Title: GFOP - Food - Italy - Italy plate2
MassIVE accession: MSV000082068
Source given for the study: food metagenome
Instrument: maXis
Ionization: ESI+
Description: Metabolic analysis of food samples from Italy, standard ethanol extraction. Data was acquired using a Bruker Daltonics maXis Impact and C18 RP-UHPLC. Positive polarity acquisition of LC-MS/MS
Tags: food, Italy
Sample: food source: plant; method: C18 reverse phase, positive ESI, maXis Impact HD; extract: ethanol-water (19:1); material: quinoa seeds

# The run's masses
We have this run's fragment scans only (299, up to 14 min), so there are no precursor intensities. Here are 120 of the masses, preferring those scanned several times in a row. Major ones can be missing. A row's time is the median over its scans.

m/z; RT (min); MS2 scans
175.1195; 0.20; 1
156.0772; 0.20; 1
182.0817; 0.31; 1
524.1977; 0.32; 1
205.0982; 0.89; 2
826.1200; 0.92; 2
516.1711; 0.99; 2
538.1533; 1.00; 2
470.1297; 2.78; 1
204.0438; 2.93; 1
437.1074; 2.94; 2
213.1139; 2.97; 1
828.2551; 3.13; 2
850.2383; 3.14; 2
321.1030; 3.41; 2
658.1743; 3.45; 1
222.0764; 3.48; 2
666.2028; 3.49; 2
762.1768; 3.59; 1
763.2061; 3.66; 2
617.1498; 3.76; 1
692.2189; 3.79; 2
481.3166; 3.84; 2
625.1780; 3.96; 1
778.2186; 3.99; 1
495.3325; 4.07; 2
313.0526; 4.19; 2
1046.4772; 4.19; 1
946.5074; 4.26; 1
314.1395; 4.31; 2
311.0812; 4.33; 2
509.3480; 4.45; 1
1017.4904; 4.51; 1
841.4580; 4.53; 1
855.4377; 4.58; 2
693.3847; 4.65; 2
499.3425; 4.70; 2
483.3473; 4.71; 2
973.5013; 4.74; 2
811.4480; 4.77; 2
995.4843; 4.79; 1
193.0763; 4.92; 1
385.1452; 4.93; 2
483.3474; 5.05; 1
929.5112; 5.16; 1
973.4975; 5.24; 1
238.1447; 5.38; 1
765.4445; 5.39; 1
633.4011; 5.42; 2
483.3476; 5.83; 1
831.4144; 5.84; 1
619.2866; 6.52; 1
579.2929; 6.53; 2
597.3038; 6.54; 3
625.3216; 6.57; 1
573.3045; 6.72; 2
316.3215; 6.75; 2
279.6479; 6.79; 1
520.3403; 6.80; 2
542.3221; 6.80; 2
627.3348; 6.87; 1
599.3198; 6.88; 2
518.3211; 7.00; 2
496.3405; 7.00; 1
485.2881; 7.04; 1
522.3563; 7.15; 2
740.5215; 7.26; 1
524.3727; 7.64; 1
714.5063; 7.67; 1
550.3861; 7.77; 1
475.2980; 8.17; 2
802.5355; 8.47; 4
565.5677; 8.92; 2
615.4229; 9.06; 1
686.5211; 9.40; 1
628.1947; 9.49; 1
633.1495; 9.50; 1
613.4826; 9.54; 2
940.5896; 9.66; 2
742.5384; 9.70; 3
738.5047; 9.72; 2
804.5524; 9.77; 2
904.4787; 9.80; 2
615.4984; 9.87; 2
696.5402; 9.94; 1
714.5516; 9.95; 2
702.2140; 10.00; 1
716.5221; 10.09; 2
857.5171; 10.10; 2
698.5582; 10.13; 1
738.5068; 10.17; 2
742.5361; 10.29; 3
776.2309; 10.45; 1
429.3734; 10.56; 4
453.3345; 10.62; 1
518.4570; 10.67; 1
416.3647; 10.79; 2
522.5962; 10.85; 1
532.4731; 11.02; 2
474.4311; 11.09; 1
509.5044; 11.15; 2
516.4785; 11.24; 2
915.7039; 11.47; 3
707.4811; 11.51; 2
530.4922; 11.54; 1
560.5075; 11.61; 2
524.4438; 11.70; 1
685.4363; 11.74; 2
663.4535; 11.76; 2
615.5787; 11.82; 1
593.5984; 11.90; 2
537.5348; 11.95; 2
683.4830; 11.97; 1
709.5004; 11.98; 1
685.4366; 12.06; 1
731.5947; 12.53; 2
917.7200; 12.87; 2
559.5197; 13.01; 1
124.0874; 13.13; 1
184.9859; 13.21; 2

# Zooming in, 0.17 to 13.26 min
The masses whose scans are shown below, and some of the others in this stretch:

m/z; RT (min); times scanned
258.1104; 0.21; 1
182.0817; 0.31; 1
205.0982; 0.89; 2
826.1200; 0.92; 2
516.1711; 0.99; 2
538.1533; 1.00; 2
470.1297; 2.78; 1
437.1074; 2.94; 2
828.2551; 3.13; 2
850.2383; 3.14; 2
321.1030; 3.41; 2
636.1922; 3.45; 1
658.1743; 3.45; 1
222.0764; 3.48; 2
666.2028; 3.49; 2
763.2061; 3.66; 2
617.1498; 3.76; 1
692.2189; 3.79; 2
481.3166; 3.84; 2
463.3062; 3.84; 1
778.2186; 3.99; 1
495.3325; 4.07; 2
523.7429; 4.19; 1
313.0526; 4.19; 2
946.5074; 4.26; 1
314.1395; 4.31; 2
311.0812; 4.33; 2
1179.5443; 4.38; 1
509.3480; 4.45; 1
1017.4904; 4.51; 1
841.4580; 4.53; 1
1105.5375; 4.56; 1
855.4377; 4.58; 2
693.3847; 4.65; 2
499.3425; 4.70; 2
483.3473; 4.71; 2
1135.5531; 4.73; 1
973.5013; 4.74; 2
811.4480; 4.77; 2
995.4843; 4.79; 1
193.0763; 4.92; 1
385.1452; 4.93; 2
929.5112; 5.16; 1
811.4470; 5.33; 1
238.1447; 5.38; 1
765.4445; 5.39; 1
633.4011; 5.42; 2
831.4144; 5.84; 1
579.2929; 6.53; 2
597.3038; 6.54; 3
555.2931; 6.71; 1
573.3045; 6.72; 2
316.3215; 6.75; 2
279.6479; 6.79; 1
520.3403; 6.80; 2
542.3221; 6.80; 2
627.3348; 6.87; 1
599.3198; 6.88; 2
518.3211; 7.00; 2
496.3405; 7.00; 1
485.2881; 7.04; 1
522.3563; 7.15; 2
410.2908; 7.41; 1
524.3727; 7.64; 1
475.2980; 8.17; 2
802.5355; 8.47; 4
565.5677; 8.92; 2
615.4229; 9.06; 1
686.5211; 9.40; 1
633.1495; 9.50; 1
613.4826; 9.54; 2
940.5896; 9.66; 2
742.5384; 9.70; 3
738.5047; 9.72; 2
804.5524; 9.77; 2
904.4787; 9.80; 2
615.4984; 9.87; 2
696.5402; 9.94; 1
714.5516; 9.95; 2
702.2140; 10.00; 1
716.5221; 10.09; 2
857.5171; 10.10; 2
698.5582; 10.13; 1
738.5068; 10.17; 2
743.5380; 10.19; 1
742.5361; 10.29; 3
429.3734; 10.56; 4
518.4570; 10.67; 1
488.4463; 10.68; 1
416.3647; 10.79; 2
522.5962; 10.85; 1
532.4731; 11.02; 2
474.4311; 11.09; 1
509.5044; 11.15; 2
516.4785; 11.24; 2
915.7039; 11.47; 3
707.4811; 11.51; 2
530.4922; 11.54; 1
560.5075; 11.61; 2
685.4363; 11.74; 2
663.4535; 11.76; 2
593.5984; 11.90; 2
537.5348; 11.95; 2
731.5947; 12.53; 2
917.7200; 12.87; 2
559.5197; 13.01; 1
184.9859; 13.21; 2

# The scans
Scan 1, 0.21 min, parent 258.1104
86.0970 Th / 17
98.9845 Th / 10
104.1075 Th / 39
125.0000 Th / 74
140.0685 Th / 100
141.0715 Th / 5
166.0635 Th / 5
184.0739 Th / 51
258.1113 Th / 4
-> Composition C8H21NO6P+; not identified further.

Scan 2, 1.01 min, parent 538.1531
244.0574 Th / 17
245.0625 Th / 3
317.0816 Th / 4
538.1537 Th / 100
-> Ion C22H29NNaO13+, likely [M+Na]+ of C22H29NO13; structure open.

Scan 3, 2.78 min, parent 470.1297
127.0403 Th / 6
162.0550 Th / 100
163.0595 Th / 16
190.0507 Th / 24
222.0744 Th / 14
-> Ion formula probably C20H24NO12+.

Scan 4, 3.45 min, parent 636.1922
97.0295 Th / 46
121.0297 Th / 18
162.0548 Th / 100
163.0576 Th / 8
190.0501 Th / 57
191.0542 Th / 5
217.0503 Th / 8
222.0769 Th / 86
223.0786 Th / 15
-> Ion formula probably C29H34NO15+.

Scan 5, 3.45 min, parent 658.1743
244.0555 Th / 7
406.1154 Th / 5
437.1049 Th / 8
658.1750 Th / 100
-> Ion formula probably C29H33NNaO15+. This ion alone may not settle the call.

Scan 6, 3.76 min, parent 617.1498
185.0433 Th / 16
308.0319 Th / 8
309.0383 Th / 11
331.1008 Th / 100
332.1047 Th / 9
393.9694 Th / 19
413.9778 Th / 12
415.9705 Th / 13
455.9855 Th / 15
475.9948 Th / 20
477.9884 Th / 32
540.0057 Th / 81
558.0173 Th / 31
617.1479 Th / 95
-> [M+Na]+ of C27H30O15; a weak lead is kaempferol-3-O-rutinoside, CC1OC(OCC2OC(Oc3c(-c4ccc(O)cc4)oc4cc(O)cc(O)c4c3=O)C(O)C(O)C2O)C(O)C(O)C1O or something close to it. Some main peaks are unassigned, so the spectrum may be mixed.

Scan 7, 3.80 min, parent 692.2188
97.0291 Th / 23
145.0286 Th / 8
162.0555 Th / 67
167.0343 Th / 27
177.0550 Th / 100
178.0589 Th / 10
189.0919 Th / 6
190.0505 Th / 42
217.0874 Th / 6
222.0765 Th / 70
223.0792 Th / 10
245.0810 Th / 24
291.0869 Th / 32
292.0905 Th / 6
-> Ion formula probably C32H38NO16+.

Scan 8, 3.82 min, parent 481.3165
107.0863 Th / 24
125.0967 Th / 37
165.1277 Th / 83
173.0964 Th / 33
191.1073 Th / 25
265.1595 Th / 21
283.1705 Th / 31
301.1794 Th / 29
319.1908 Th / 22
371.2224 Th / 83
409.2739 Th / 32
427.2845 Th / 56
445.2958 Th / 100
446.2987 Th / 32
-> Likely Ecdysterone, CC(C)(O)CCC(O)C(C)(O)C1CCC2(O)C3=CC(=O)C4CC(O)C(O)CC4(C)C3CCC12C or a close isomer (C27H44O7, [M+H]+).

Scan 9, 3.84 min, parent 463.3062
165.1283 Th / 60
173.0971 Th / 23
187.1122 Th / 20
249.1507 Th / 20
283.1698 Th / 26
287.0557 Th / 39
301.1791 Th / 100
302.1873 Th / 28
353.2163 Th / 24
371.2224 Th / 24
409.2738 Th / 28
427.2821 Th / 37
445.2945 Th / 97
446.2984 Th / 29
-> Elutes with scan 8, and the two masses fit one molecule, C27H44O7, as [M+H]+ there and [M+H-H2O]+ here. That would make the ion C27H43O6+.
Candidates, with the chance of each: 5% CC(C)(O)CCC(O)C(C)(O)C1CCC2C3=CC(=O)C4CC(O)C(O)CC4(C)C3=CCC21C as [M+H]+ | 3% CC(C)(O)CCC(O)C(C)(O)C1CCC23CC12CCC1C3=CC(=O)C2CC(O)C(O)CC21C as [M+H]+ | 3% Ecdysterone, CC(C)(O)CCC(O)C(C)(O)C1CCC2(O)C3=CC(=O)C4CC(O)C(O)CC4(C)C3CCC12C as [M+H-H2O]+ | 89% something else

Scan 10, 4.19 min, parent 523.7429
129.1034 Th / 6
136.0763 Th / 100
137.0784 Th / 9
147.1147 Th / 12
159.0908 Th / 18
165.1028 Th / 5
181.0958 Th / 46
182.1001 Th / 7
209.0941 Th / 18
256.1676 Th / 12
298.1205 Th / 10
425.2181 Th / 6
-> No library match. Formula: undetermined. Small ions: 136.0763 C8H10NO+, 129.1034 C6H13N2O+. Often a marker: 136.0763 (tyrosine immonium); isomers are possible.

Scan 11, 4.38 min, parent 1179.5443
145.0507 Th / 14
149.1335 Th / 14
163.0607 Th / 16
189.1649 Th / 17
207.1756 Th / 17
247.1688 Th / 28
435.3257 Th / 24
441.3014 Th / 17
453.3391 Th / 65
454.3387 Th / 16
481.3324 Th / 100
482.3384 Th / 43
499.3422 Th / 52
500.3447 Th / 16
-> Ion C55H87O27+, likely [M+H]+ of C55H86O27; structure open.

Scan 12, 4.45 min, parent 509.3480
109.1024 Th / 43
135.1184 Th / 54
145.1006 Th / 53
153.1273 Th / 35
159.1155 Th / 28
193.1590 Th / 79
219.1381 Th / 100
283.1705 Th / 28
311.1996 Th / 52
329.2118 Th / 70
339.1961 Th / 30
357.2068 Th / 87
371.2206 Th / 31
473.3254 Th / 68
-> Ion C29H49O7+, likely [M+H]+ of C29H48O7; structure open.

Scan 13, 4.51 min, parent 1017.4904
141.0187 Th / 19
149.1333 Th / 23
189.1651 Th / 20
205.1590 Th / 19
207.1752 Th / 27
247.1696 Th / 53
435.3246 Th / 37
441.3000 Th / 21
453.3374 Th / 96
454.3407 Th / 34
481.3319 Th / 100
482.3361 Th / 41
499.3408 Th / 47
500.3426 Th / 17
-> Ion C49H77O22+, likely [M+H]+ of C49H76O22; structure open.
Candidates for C49H76O22 [M+H]+, with the chance of each: 7% COC(=O)C1(C)CCC2(C(=O)OC3OC(CO)C(O)C(O)C3O)CCC3(C)C(=CCC4C5(C)CCC(OC6OC(C(=O)O)C(O)C(OC7OC(CO)C(O)C(O)C7O)C6O)C(C)(CO)C5CCC43C)C2C1 (in silico) | 6% COC(=O)C1(C)CCC2(C(=O)OC3OC(CO)C(O)C(O)C3O)CCC3(C)C(=CCC4C5(C)CCC(OC6OC(C(=O)O)C(O)C(O)C6OC6OC(CO)C(O)C(O)C6O)C(C)(CO)C5CCC43C)C2C1 (in silico) | 87% something else

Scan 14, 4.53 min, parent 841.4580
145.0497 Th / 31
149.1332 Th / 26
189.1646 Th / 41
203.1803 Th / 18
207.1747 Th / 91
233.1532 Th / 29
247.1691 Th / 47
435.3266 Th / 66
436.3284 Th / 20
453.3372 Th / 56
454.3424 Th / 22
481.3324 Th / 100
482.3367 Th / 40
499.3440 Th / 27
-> [M+H]+ of C43H68O16; a weak lead is COC(=O)C1(C)CCC2(C(=O)OC3OC(CO)C(O)C(O)C3O)CCC3(C)C(=CCC4C5(C)CCC(OC6OC(CO)C(O)C(O)C6O)C(C)(CO)C5CCC43C)C2C1 or something close to it.
Candidates for C43H68O16 [M+H]+, with the chance of each: 35% COC(=O)C1(C)CCC2(C(=O)OC3OC(CO)C(O)C(O)C3O)CCC3(C)C(=CCC4C5(C)CCC(OC6OC(CO)C(O)C(O)C6O)C(C)(CO)C5CCC43C)C2C1 | 4% CC(=O)C12CCC(C)(C)CC1C1=CCC3C4(C)CC(O)C(OC5OC(CO)C(O)C(O)C5OC5OC(CO)C(O)C(O)C5O)C(C)(C(=O)O)C4CCC3(C)C1(CO)CC2 | 61% something else

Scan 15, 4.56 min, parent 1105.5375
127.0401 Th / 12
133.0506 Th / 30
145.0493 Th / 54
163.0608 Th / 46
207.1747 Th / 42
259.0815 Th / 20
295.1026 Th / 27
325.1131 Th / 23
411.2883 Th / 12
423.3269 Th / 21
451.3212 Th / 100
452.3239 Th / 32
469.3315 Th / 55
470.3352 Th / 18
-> Likely Saponarioside L, CC1(C)CCC2(C(=O)OC3OC(COC4OC(CO)C(O)C(O)C4O)C(O)C(OC4OC(CO)C(O)C(O)C4O)C3O)CCC3(C)C(=CCC4C5(C)CCC(OC6OCC(O)C(O)C6O)C(C)(C(=O)O)C5CCC43C)C2C1 or a close isomer (C53H84O24, [M+H]+).

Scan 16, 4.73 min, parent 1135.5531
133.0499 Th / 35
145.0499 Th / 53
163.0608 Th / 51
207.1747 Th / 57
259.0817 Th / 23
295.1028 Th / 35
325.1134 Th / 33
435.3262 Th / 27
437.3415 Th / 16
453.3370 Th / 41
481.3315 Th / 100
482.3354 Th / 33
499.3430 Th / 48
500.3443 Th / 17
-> [M+H]+ of C54H86O25; a weak lead is COC(=O)C1(C)CCC2(C(=O)OC3OC(CO)C(O)C(O)C3O)CCC3(C)C(=CCC4C5(C)CCC(OC6OCC(O)C(OC7OC(CO)C(O)C(O)C7OC7OC(CO)C(O)C(O)C7O)C6O)C(C)(CO)C5CCC43C)C2C1 or something close to it.

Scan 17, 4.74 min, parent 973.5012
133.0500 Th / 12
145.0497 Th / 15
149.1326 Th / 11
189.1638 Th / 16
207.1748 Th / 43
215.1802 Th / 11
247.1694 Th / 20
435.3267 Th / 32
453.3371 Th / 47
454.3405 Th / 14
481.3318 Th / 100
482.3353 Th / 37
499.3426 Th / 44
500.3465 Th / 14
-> Ion C48H77O20+, likely [M+H]+ of C48H76O20; structure open. Likely class: Prenol lipids.
Candidates for C48H76O20 [M+H]+, with the chance of each: 15% Esculentoside L, COC(=O)C1(C)CCC2(C(=O)OC3OC(CO)C(O)C(O)C3O)CCC3(C)C(=CCC4C5(C)CCC(OC6OCC(OC7OC(CO)C(O)C(O)C7O)C(O)C6O)C(C)(CO)C5CCC43C)C2C1 | 3% COC(=O)C1(C)CCC2(C(=O)OC3OC(CO)C(O)C(O)C3O)CCC3(C)C(=CCC4C5(C)CCC(OC6OCC(O)C(OC7OC(CO)C(O)C(O)C7O)C6O)C(C)(CO)C5CCC43C)C2C1 | 3% COC(=O)C1(C)CCC2(C(=O)OC3OC(CO)C(O)C(O)C3O)CCC3(C)C(=CCC4C5(C)CCC(OC6OCC(O)C(O)C6OC6OC(CO)C(O)C(O)C6O)C(C)(CO)C5CCC43C)C2C1 | 79% something else

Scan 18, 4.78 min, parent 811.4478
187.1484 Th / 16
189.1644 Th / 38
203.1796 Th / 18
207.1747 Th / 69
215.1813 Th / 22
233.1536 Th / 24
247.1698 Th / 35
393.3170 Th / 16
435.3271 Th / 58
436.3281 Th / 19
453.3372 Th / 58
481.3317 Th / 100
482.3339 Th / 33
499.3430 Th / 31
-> [M+H]+ of C42H66O15; a weak lead is Esculentoside C, COC(=O)C1(C)CCC2(C(=O)O)CCC3(C)C(=CCC4C5(C)CCC(OC6OCC(OC7OC(CO)C(O)C(O)C7O)C(O)C6O)C(C)(CO)C5CCC43C)C2C1 or something close to it.
Candidates for C42H66O15 [M+H]+, with the chance of each: 17% Esculentoside C, COC(=O)C1(C)CCC2(C(=O)O)CCC3(C)C(=CCC4C5(C)CCC(OC6OCC(OC7OC(CO)C(O)C(O)C7O)C(O)C6O)C(C)(CO)C5CCC43C)C2C1 | 17% COC(=O)C1(C)CCC2(C(=O)OC3OC(CO)C(O)C(O)C3O)CCC3(C)C(=CCC4C5(C)CCC(OC6OCC(O)C(O)C6O)C(C)(CO)C5CCC43C)C2C1 | 7% COC(=O)C1(C)CCC2(C(=O)O)CCC3(C)C(=CCC4C5(C)CCC(OC6OCC(O)C(O)C6OC6OC(CO)C(O)C(O)C6O)C(C)(CO)C5CCC43C)C2C1 | 59% something else

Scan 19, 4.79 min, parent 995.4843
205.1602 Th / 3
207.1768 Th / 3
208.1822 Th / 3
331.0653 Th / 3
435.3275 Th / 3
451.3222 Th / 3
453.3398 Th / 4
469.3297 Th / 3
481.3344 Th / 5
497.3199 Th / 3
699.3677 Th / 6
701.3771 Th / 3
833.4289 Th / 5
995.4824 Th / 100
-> Appears at about the same time as scan 17, and the two masses fit one molecule, C48H76O20, as [M+H]+ there and [M+Na]+ here. The ion is then C48H76NaO20+.
Candidates for C48H76O20 [M+Na]+, with the chance of each: 29% Esculentoside L, COC(=O)C1(C)CCC2(C(=O)OC3OC(CO)C(O)C(O)C3O)CCC3(C)C(=CCC4C5(C)CCC(OC6OCC(OC7OC(CO)C(O)C(O)C7O)C(O)C6O)C(C)(CO)C5CCC43C)C2C1 | 8% COC(=O)C1(C)CCC2(C(=O)OC3OC(CO)C(O)C(O)C3O)CCC3(C)C(=CCC4C5(C)CCC(OC6OCC(O)C(OC7OC(CO)C(O)C(O)C7O)C6O)C(C)(CO)C5CCC43C)C2C1 | 4% CC1(C)CCC2(C(=O)OC3OC(CO)C(O)C(O)C3O)CCC3(C)C(=CCC4C5(C)CCC(OC6OC(CO)C(O)C(OC7OC(C(=O)O)C(O)C(O)C7O)C6O)C(C)(CO)C5CCC43C)C2C1 | 4% CC1OC(OC2CCC3(C)C(CCC4(C)C3CC=C3C5CC(C)(C(=O)O)CCC5(C(=O)OC5OC(CO)C(O)C(O)C5O)CCC34C)C2(C)CO)C(O)C(OC2OC(CO)C(O)C(O)C2O)C1O | 55% something else

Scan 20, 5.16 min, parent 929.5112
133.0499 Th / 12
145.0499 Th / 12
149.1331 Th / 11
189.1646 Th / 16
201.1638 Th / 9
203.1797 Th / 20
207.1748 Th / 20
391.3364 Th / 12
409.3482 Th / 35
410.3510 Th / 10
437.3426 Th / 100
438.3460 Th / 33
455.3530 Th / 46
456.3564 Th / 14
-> Ion C47H77O18+, likely [M+H]+ of C47H76O18; structure open.
Candidates for C47H76O18 [M+H]+, with the chance of each: 4% Medicoside F, CC1(C)CCC2(C(=O)OC3OC(CO)C(O)C(O)C3O)CCC3(C)C(=CCC4C5(C)CCC(OC6OCC(O)C(O)C6OC6OC(CO)C(O)C(O)C6O)C(C)(CO)C5CCC43C)C2C1 | 4% CC1(C)CCC2(C(=O)O)CCC3(C)C(=CCC4C5(C)CCC(OC6OCC(O)C(O)C6OC6OC(CO)C(O)C(OC7OC(CO)C(O)C(O)C7O)C6O)C(C)(CO)C5CCC43C)C2C1 | 4% CC1(C)CCC2(C(=O)O)CCC3(C)C(=CCC4C5(C)CCC(OC6OCC(OC7OC(CO)C(OC8OC(CO)C(O)C(O)C8O)C(O)C7O)C(O)C6O)C(C)(CO)C5CCC43C)C2C1 | 88% something else

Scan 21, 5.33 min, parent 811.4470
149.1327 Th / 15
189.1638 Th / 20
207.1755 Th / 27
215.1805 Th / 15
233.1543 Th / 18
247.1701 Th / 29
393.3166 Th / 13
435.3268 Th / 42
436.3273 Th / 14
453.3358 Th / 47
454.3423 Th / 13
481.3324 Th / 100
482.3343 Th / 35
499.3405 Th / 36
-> [M+H]+ of C42H66O15; a weak lead is Esculentoside C, COC(=O)C1(C)CCC2(C(=O)O)CCC3(C)C(=CCC4C5(C)CCC(OC6OCC(OC7OC(CO)C(O)C(O)C7O)C(O)C6O)C(C)(CO)C5CCC43C)C2C1 or something close to it. Likely class: Prenol lipids.
Candidates for C42H66O15 [M+H]+, with the chance of each: 13% Esculentoside C, COC(=O)C1(C)CCC2(C(=O)O)CCC3(C)C(=CCC4C5(C)CCC(OC6OCC(OC7OC(CO)C(O)C(O)C7O)C(O)C6O)C(C)(CO)C5CCC43C)C2C1 | 13% COC(=O)C1(C)CCC2(C(=O)OC3OC(CO)C(O)C(O)C3O)CCC3(C)C(=CCC4C5(C)CCC(OC6OCC(O)C(O)C6O)C(C)(CO)C5CCC43C)C2C1 | 7% COC(=O)C1(C)CCC2(C(=O)O)CCC3(C)C(=CCC4C5(C)CCC(OC6OCC(O)C(O)C6OC6OC(CO)C(O)C(O)C6O)C(C)(CO)C5CCC43C)C2C1 | 67% something else

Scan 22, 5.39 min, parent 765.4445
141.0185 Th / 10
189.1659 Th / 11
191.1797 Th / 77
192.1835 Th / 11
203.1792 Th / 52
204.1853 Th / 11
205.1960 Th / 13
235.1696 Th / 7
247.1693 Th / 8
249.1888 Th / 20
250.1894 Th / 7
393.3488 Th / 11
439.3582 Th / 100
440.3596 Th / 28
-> Ion C41H65O13+, likely [M+H]+ of C41H64O13; structure open.
Candidates for C41H64O13 [M+H]+, with the chance of each: 26% Momordin Ic, CC1(C)CCC2(C(=O)O)CCC3(C)C(=CCC4C5(C)CCC(OC6OC(C(=O)O)C(O)C(OC7OCC(O)C(O)C7O)C6O)C(C)(C)C5CCC43C)C2C1 | 22% Narcissiflorine, CC1(C)CCC2(C(=O)O)CCC3(C)C(=CCC4C5(C)CCC(OC6OC(C(=O)O)C(OC7OC(CO)C(O)C7O)C(O)C6O)C(C)(C)C5CCC43C)C2C1 | 5% CC1(C)CCC2(C(=O)O)CCC3(C)C(=CCC4C5(C)CCC(OC6OC(C(=O)O)C(O)C(O)C6OC6OCC(O)C(O)C6O)C(C)(C)C5CCC43C)C2C1 | 47% something else

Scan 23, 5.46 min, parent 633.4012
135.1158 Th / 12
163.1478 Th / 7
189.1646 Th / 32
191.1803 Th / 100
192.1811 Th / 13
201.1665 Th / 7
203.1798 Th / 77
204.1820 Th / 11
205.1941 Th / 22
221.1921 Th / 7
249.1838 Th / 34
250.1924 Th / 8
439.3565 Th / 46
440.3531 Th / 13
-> Likely Calenduloside E, CC1(C)CCC2(C(=O)O)CCC3(C)C(=CCC4C5(C)CCC(OC6OC(C(=O)O)C(O)C(O)C6O)C(C)(C)C5CCC43C)C2C1 or a close isomer (C36H56O9, [M+H]+).

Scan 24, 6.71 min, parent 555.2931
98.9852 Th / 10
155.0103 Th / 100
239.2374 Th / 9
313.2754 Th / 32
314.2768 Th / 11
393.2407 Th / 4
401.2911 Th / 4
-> Probably LPI 16:0, C25H49O12P, as [M+H-H2O]+.

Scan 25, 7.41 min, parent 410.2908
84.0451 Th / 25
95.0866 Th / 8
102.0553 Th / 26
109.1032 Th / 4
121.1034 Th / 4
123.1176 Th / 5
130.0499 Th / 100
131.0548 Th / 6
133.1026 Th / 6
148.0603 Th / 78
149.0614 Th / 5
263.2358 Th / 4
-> Ion C23H40NO5+, likely [M+H]+ of C23H39NO5; structure open. Likely class: Carboxylic acids and derivatives.

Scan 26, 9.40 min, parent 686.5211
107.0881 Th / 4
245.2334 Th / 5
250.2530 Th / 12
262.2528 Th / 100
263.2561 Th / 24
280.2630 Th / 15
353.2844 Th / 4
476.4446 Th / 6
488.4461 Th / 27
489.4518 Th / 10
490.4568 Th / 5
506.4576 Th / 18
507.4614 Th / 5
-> Tentatively the lipid HexCer 32:2;O3 (C38H71NO9, [M+H]+).

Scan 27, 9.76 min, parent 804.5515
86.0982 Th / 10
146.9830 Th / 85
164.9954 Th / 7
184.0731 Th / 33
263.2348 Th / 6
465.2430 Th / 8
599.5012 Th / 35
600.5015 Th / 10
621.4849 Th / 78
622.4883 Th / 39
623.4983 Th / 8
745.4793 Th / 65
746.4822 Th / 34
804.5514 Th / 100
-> Tentatively the lipid PC 36:4 (C44H80NO8P, [M+Na]+).

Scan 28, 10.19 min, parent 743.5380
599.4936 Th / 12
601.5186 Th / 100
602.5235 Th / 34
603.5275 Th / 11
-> Tentatively the lipid PE 36:3 (C41H76NO8P, [M+H]+). The selected precursor is its M+1 isotope peak.

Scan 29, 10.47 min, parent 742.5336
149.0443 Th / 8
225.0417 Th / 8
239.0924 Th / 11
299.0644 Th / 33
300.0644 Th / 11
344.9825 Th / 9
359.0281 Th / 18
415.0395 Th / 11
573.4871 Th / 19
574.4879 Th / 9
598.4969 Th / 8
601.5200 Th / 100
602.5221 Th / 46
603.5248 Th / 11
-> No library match. Formula: undetermined.

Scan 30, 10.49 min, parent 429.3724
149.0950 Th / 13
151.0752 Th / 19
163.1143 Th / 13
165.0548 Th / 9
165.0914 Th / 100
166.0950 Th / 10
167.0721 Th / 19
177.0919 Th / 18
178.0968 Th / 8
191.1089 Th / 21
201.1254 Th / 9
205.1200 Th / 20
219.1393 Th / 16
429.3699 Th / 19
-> Composition C29H49O2+; not identified further. Likely class: Prenol lipids. A better scan would help confirm this.

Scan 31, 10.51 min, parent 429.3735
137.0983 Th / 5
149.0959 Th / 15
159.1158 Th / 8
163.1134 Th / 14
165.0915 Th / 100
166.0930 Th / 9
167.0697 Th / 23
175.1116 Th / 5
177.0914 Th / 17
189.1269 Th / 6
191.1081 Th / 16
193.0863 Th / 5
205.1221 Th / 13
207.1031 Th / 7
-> Ion formula probably C29H49O2+.

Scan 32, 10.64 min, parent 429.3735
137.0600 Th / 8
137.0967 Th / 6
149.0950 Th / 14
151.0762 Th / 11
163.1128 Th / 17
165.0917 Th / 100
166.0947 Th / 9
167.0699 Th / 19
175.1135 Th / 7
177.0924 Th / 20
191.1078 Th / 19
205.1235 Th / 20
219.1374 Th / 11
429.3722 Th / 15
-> Ion formula probably C29H49O2+.

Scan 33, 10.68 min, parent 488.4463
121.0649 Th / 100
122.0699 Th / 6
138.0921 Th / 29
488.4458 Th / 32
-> [M+H]+ of C32H57NO2; a weak lead is N-Tetracosanoyltyramine, CCCCCCCCCCCCCCCCCCCCCCCC(=O)NCCc1ccc(O)cc1 or something close to it.

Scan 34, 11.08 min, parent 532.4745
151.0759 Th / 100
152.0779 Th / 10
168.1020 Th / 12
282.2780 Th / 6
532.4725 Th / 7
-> Ion C34H62NO3+, likely [M+H]+ of C34H61NO3; structure open.
Candidates for C34H61NO3 [M+H]+, with the chance of each: 18% CCCCCCCCCCCCCCCCCCCCCCCCC(=O)NCCc1ccc(O)c(OC)c1 (in silico) | 82% something else

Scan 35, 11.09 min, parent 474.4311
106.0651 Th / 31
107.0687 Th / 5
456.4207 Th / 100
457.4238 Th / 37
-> Ion C31H56NO2+, likely [M+H]+ of C31H55NO2; structure open.

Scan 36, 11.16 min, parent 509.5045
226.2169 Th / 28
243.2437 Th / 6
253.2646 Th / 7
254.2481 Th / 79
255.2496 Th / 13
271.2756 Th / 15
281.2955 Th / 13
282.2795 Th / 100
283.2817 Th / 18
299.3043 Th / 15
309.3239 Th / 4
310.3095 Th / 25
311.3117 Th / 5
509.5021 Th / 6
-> [M+H]+ of C32H64N2O2; a weak lead is N-[2-(tetradecanoylamino)ethyl]hexadecanamide, CCCCCCCCCCCCCCCC(=O)NCCNC(=O)CCCCCCCCCCCCC or something close to it.

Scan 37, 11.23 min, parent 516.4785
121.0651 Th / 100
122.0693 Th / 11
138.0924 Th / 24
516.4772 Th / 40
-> [M+H]+ of C34H61NO2; a weak lead is N-[2-(4-hydroxyphenyl)ethyl]hexacosanamide, CCCCCCCCCCCCCCCCCCCCCCCCCC(=O)NCCc1ccc(O)cc1 or something close to it. Likely class: Phenols.

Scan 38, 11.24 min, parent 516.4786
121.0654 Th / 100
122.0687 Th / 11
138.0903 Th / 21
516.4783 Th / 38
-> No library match. Formula candidates: C34H62NO2+, score 0.52. If right, neutral C34H61NO2, [M+H]+.

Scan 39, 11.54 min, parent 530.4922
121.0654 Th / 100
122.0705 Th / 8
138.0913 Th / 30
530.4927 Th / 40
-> [M+H]+ of C35H63NO2; a weak lead is N-[2-(4-hydroxyphenyl)ethyl]heptacosanamide, CCCCCCCCCCCCCCCCCCCCCCCCCCC(=O)NCCc1ccc(O)cc1 or something close to it. Likely class: Phenols.

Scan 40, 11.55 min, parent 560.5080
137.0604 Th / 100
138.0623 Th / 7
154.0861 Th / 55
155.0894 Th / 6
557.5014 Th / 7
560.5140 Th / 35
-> [M+H]+ of C36H65NO3; a weak lead is CCCCCCCCCCCCCCCCCCCCCCCCCCCC(=O)NCCc1ccc(O)c(O)c1 or something close to it. This structure is predicted, not taken from a compound database.

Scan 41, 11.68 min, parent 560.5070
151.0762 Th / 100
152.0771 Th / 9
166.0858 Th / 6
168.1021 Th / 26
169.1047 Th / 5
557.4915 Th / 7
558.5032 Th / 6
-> Ion C36H66NO3+, likely [M+H]+ of C36H65NO3; structure open. A better scan would help confirm this.
Candidates for C36H65NO3 [M+H]+, with the chance of each: 17% CCCCCCCCCCCCCCCCCCCCCCCCCCCC(=O)NCCc1ccc(O)c(O)c1 (in silico) | 83% something else

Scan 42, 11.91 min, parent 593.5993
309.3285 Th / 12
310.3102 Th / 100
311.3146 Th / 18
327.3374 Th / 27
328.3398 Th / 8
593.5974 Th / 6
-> Likely CCCCCCCCCCCCCCCCCC(=O)NCCNC(=O)CCCCCCCCCCCCCCCCC or a close isomer (C38H76N2O2, [M+H]+).

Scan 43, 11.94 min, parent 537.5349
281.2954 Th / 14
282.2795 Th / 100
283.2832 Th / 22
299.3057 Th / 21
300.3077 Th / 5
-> [M+H]+ of C34H68N2O2; a weak lead is N-[2-(hexadecanoylamino)ethyl]hexadecanamide, CCCCCCCCCCCCCCCC(=O)NCCNC(=O)CCCCCCCCCCCCCCC or something close to it.

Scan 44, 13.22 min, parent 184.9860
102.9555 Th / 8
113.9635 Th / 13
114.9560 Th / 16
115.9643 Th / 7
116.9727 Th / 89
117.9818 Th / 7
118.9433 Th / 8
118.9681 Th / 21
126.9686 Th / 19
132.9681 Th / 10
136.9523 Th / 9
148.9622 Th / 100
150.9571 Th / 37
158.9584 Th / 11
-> Likely inorganic or metal-containing ion.

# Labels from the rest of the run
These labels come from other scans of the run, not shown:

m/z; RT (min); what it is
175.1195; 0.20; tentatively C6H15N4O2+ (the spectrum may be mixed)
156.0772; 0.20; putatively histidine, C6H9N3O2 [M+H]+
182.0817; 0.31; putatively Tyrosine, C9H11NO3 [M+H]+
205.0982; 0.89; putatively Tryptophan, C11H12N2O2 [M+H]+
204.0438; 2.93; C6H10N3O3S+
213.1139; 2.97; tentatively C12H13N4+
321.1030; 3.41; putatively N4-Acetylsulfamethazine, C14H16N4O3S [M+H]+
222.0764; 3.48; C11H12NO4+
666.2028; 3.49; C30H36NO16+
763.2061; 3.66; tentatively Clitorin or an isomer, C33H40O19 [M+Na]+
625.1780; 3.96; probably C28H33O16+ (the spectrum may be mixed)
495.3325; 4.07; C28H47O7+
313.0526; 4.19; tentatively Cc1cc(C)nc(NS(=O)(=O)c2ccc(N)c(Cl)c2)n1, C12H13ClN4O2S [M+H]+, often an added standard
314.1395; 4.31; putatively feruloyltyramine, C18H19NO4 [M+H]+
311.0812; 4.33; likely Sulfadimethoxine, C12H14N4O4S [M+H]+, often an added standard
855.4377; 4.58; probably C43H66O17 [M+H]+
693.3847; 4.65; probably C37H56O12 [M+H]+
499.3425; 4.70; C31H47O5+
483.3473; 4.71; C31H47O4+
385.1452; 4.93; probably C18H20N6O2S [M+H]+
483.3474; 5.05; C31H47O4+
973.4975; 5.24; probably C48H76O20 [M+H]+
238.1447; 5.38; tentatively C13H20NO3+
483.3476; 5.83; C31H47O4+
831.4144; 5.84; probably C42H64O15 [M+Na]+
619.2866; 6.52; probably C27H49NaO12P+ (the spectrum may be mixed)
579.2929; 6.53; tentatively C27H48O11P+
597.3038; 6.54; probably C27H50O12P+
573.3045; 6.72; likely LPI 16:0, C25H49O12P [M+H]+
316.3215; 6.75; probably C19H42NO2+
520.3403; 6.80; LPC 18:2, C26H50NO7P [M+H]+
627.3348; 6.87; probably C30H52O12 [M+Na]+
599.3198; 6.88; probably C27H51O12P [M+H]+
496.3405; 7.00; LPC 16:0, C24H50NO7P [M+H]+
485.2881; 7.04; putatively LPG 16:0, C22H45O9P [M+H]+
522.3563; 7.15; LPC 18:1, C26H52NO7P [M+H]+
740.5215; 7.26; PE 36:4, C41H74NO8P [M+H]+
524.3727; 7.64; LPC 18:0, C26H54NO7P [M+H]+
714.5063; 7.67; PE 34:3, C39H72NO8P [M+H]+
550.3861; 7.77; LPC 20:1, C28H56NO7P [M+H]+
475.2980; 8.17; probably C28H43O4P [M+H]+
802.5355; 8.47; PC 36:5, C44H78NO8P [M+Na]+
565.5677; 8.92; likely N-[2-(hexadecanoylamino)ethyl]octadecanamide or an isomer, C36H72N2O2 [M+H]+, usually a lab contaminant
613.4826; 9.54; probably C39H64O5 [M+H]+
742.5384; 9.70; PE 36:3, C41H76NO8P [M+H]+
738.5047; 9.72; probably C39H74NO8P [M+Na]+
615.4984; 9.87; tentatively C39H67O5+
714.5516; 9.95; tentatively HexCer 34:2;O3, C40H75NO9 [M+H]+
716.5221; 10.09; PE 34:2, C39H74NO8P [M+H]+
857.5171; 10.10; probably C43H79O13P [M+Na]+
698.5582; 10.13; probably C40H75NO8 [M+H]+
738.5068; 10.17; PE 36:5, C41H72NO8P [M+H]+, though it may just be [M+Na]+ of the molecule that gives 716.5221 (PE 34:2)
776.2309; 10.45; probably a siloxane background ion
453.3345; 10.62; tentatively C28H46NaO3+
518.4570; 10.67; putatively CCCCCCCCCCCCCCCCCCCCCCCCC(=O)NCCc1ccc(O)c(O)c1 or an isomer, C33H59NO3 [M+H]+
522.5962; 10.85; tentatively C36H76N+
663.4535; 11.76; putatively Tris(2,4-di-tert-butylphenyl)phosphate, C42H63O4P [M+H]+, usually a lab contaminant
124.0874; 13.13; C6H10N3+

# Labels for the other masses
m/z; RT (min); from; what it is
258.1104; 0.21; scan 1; C8H21NO6P+
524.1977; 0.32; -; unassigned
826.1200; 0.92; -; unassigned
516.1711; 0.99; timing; probably [M+H]+ of the molecule that gives 538.1533 (C22H29NO13)
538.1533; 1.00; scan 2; probably C22H29NO13 [M+Na]+
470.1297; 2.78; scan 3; tentatively C20H24NO12+
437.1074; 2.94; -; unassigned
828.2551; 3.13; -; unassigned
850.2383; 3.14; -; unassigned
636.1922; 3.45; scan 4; tentatively C29H34NO15+
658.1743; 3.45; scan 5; tentatively C29H33NNaO15+
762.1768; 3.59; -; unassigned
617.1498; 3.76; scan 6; tentatively kaempferol-3-O-rutinoside or an isomer, C27H30O15 [M+Na]+ (the spectrum may be mixed)
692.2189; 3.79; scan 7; tentatively C32H38NO16+
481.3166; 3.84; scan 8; likely Ecdysterone or an isomer, C27H44O7 [M+H]+
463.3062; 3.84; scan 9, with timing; probably [M+H-H2O]+ of the molecule that gives 481.3166 (likely Ecdysterone or an isomer)
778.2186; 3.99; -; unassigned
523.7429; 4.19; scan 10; unassigned
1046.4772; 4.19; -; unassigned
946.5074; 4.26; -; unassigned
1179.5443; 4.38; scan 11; probably C55H86O27 [M+H]+
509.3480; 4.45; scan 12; probably C29H48O7 [M+H]+
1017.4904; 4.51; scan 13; probably C49H76O22 [M+H]+
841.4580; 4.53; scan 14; tentatively COC(=O)C1(C)CCC2(C(=O)OC3OC(CO)C(O)C(O)C3O)CCC3(C)C(=CCC4C5(C)CCC(OC6OC(CO)C(O)C(O)C6O)C(C)(CO)C5CCC43C)C2C1 or an isomer, C43H68O16 [M+H]+
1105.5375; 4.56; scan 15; likely Saponarioside L or an isomer, C53H84O24 [M+H]+
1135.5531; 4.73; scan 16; tentatively COC(=O)C1(C)CCC2(C(=O)OC3OC(CO)C(O)C(O)C3O)CCC3(C)C(=CCC4C5(C)CCC(OC6OCC(O)C(OC7OC(CO)C(O)C(O)C7OC7OC(CO)C(O)C(O)C7O)C6O)C(C)(CO)C5CCC43C)C2C1 or an isomer, C54H86O25 [M+H]+
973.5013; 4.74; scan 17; probably C48H76O20 [M+H]+
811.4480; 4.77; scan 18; tentatively Esculentoside C or an isomer, C42H66O15 [M+H]+
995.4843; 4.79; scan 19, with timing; probably [M+Na]+ of the molecule that gives 973.5013 (C48H76O20)
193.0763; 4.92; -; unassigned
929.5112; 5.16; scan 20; probably C47H76O18 [M+H]+
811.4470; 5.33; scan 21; tentatively Esculentoside C or an isomer, C42H66O15 [M+H]+
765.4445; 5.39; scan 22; probably C41H64O13 [M+H]+
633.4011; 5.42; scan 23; likely Calenduloside E or an isomer, C36H56O9 [M+H]+
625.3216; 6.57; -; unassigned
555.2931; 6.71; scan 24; likely LPI 16:0, C25H49O12P [M+H-H2O]+
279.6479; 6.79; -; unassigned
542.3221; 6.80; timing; probably [M+Na]+ of the molecule that gives 520.3403 (LPC 18:2)
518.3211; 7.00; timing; probably [M+Na]+ of the molecule that gives 496.3405 (LPC 16:0)
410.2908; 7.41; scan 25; probably C23H39NO5 [M+H]+
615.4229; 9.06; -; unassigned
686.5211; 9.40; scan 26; tentatively HexCer 32:2;O3, C38H71NO9 [M+H]+
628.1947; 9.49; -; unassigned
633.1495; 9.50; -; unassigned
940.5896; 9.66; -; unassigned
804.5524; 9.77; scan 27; tentatively PC 36:4, C44H80NO8P [M+Na]+
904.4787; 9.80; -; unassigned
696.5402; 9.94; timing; probably [M+H-H2O]+ of the molecule that gives 714.5516 (tentatively HexCer 34:2;O3)
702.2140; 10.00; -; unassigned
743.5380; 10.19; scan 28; perhaps an isotope peak of C41H77NO8P+
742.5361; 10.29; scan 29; unassigned
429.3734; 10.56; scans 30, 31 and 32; probably C29H49O2+
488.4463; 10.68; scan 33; tentatively N-Tetracosanoyltyramine or an isomer, C32H57NO2 [M+H]+
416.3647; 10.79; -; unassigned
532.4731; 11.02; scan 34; probably C34H61NO3 [M+H]+
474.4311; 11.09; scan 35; probably C31H55NO2 [M+H]+
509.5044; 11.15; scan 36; tentatively N-[2-(tetradecanoylamino)ethyl]hexadecanamide or an isomer, C32H64N2O2 [M+H]+, usually a lab contaminant
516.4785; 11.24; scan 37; tentatively N-[2-(4-hydroxyphenyl)ethyl]hexacosanamide or an isomer, C34H61NO2 [M+H]+
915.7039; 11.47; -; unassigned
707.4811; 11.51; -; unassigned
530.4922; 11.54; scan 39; tentatively N-[2-(4-hydroxyphenyl)ethyl]heptacosanamide or an isomer, C35H63NO2 [M+H]+
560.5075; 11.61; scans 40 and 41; tentatively CCCCCCCCCCCCCCCCCCCCCCCCCCCC(=O)NCCc1ccc(O)c(O)c1 or an isomer, C36H65NO3 [M+H]+
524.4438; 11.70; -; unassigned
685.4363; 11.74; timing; probably [M+Na]+ of the molecule that gives 663.4535 (putatively Tris(2,4-di-tert-butylphenyl)phosphate), usually a lab contaminant
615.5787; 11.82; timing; probably [M+Na]+ of the molecule that gives 593.5984 (C38H76N2O2), usually a lab contaminant
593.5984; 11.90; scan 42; likely CCCCCCCCCCCCCCCCCC(=O)NCCNC(=O)CCCCCCCCCCCCCCCCC or an isomer, C38H76N2O2 [M+H]+, usually a lab contaminant
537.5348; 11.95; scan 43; tentatively N-[2-(hexadecanoylamino)ethyl]hexadecanamide or an isomer, C34H68N2O2 [M+H]+, usually a lab contaminant
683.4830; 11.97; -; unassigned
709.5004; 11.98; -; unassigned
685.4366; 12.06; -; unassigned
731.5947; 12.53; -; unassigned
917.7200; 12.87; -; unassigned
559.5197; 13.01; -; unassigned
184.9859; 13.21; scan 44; probably an inorganic or metal-containing ion

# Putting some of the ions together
- At 1.00 min, 2 masses probably come from one molecule, C22H29NO13: 538.1533 [M+Na]+ and 516.1711 [M+H]+.
- At 3.84 min, 2 masses probably come from one molecule, likely Ecdysterone or an isomer (C27H44O7): 481.3166 [M+H]+ and 463.3062 [M+H-H2O]+.
- At 4.74 min, 2 masses probably come from one molecule, C48H76O20: 973.5013 [M+H]+ and 995.4843 [M+Na]+.
- At 6.80 min, 2 masses probably come from one molecule, LPC 18:2 (C26H50NO7P): 520.3403 [M+H]+ and 542.3221 [M+Na]+.
- At 7.00 min, 2 masses probably come from one molecule, LPC 16:0 (C24H50NO7P): 496.3405 [M+H]+ and 518.3211 [M+Na]+.
- At 9.95 min, 2 masses probably come from one molecule, tentatively HexCer 34:2;O3 (C40H75NO9): 714.5516 [M+H]+ and 696.5402 [M+H-H2O]+.
- At 11.76 min, 2 masses probably come from one molecule, putatively Tris(2,4-di-tert-butylphenyl)phosphate (C42H63O4P), usually a lab contaminant: 663.4535 [M+H]+ and 685.4363 [M+Na]+.
- At 11.90 min, 2 masses probably come from one molecule, likely CCCCCCCCCCCCCCCCCC(=O)NCCNC(=O)CCCCCCCCCCCCCCCCC or an isomer (C38H76N2O2), usually a lab contaminant: 593.5984 [M+H]+ and 615.5787 [M+Na]+.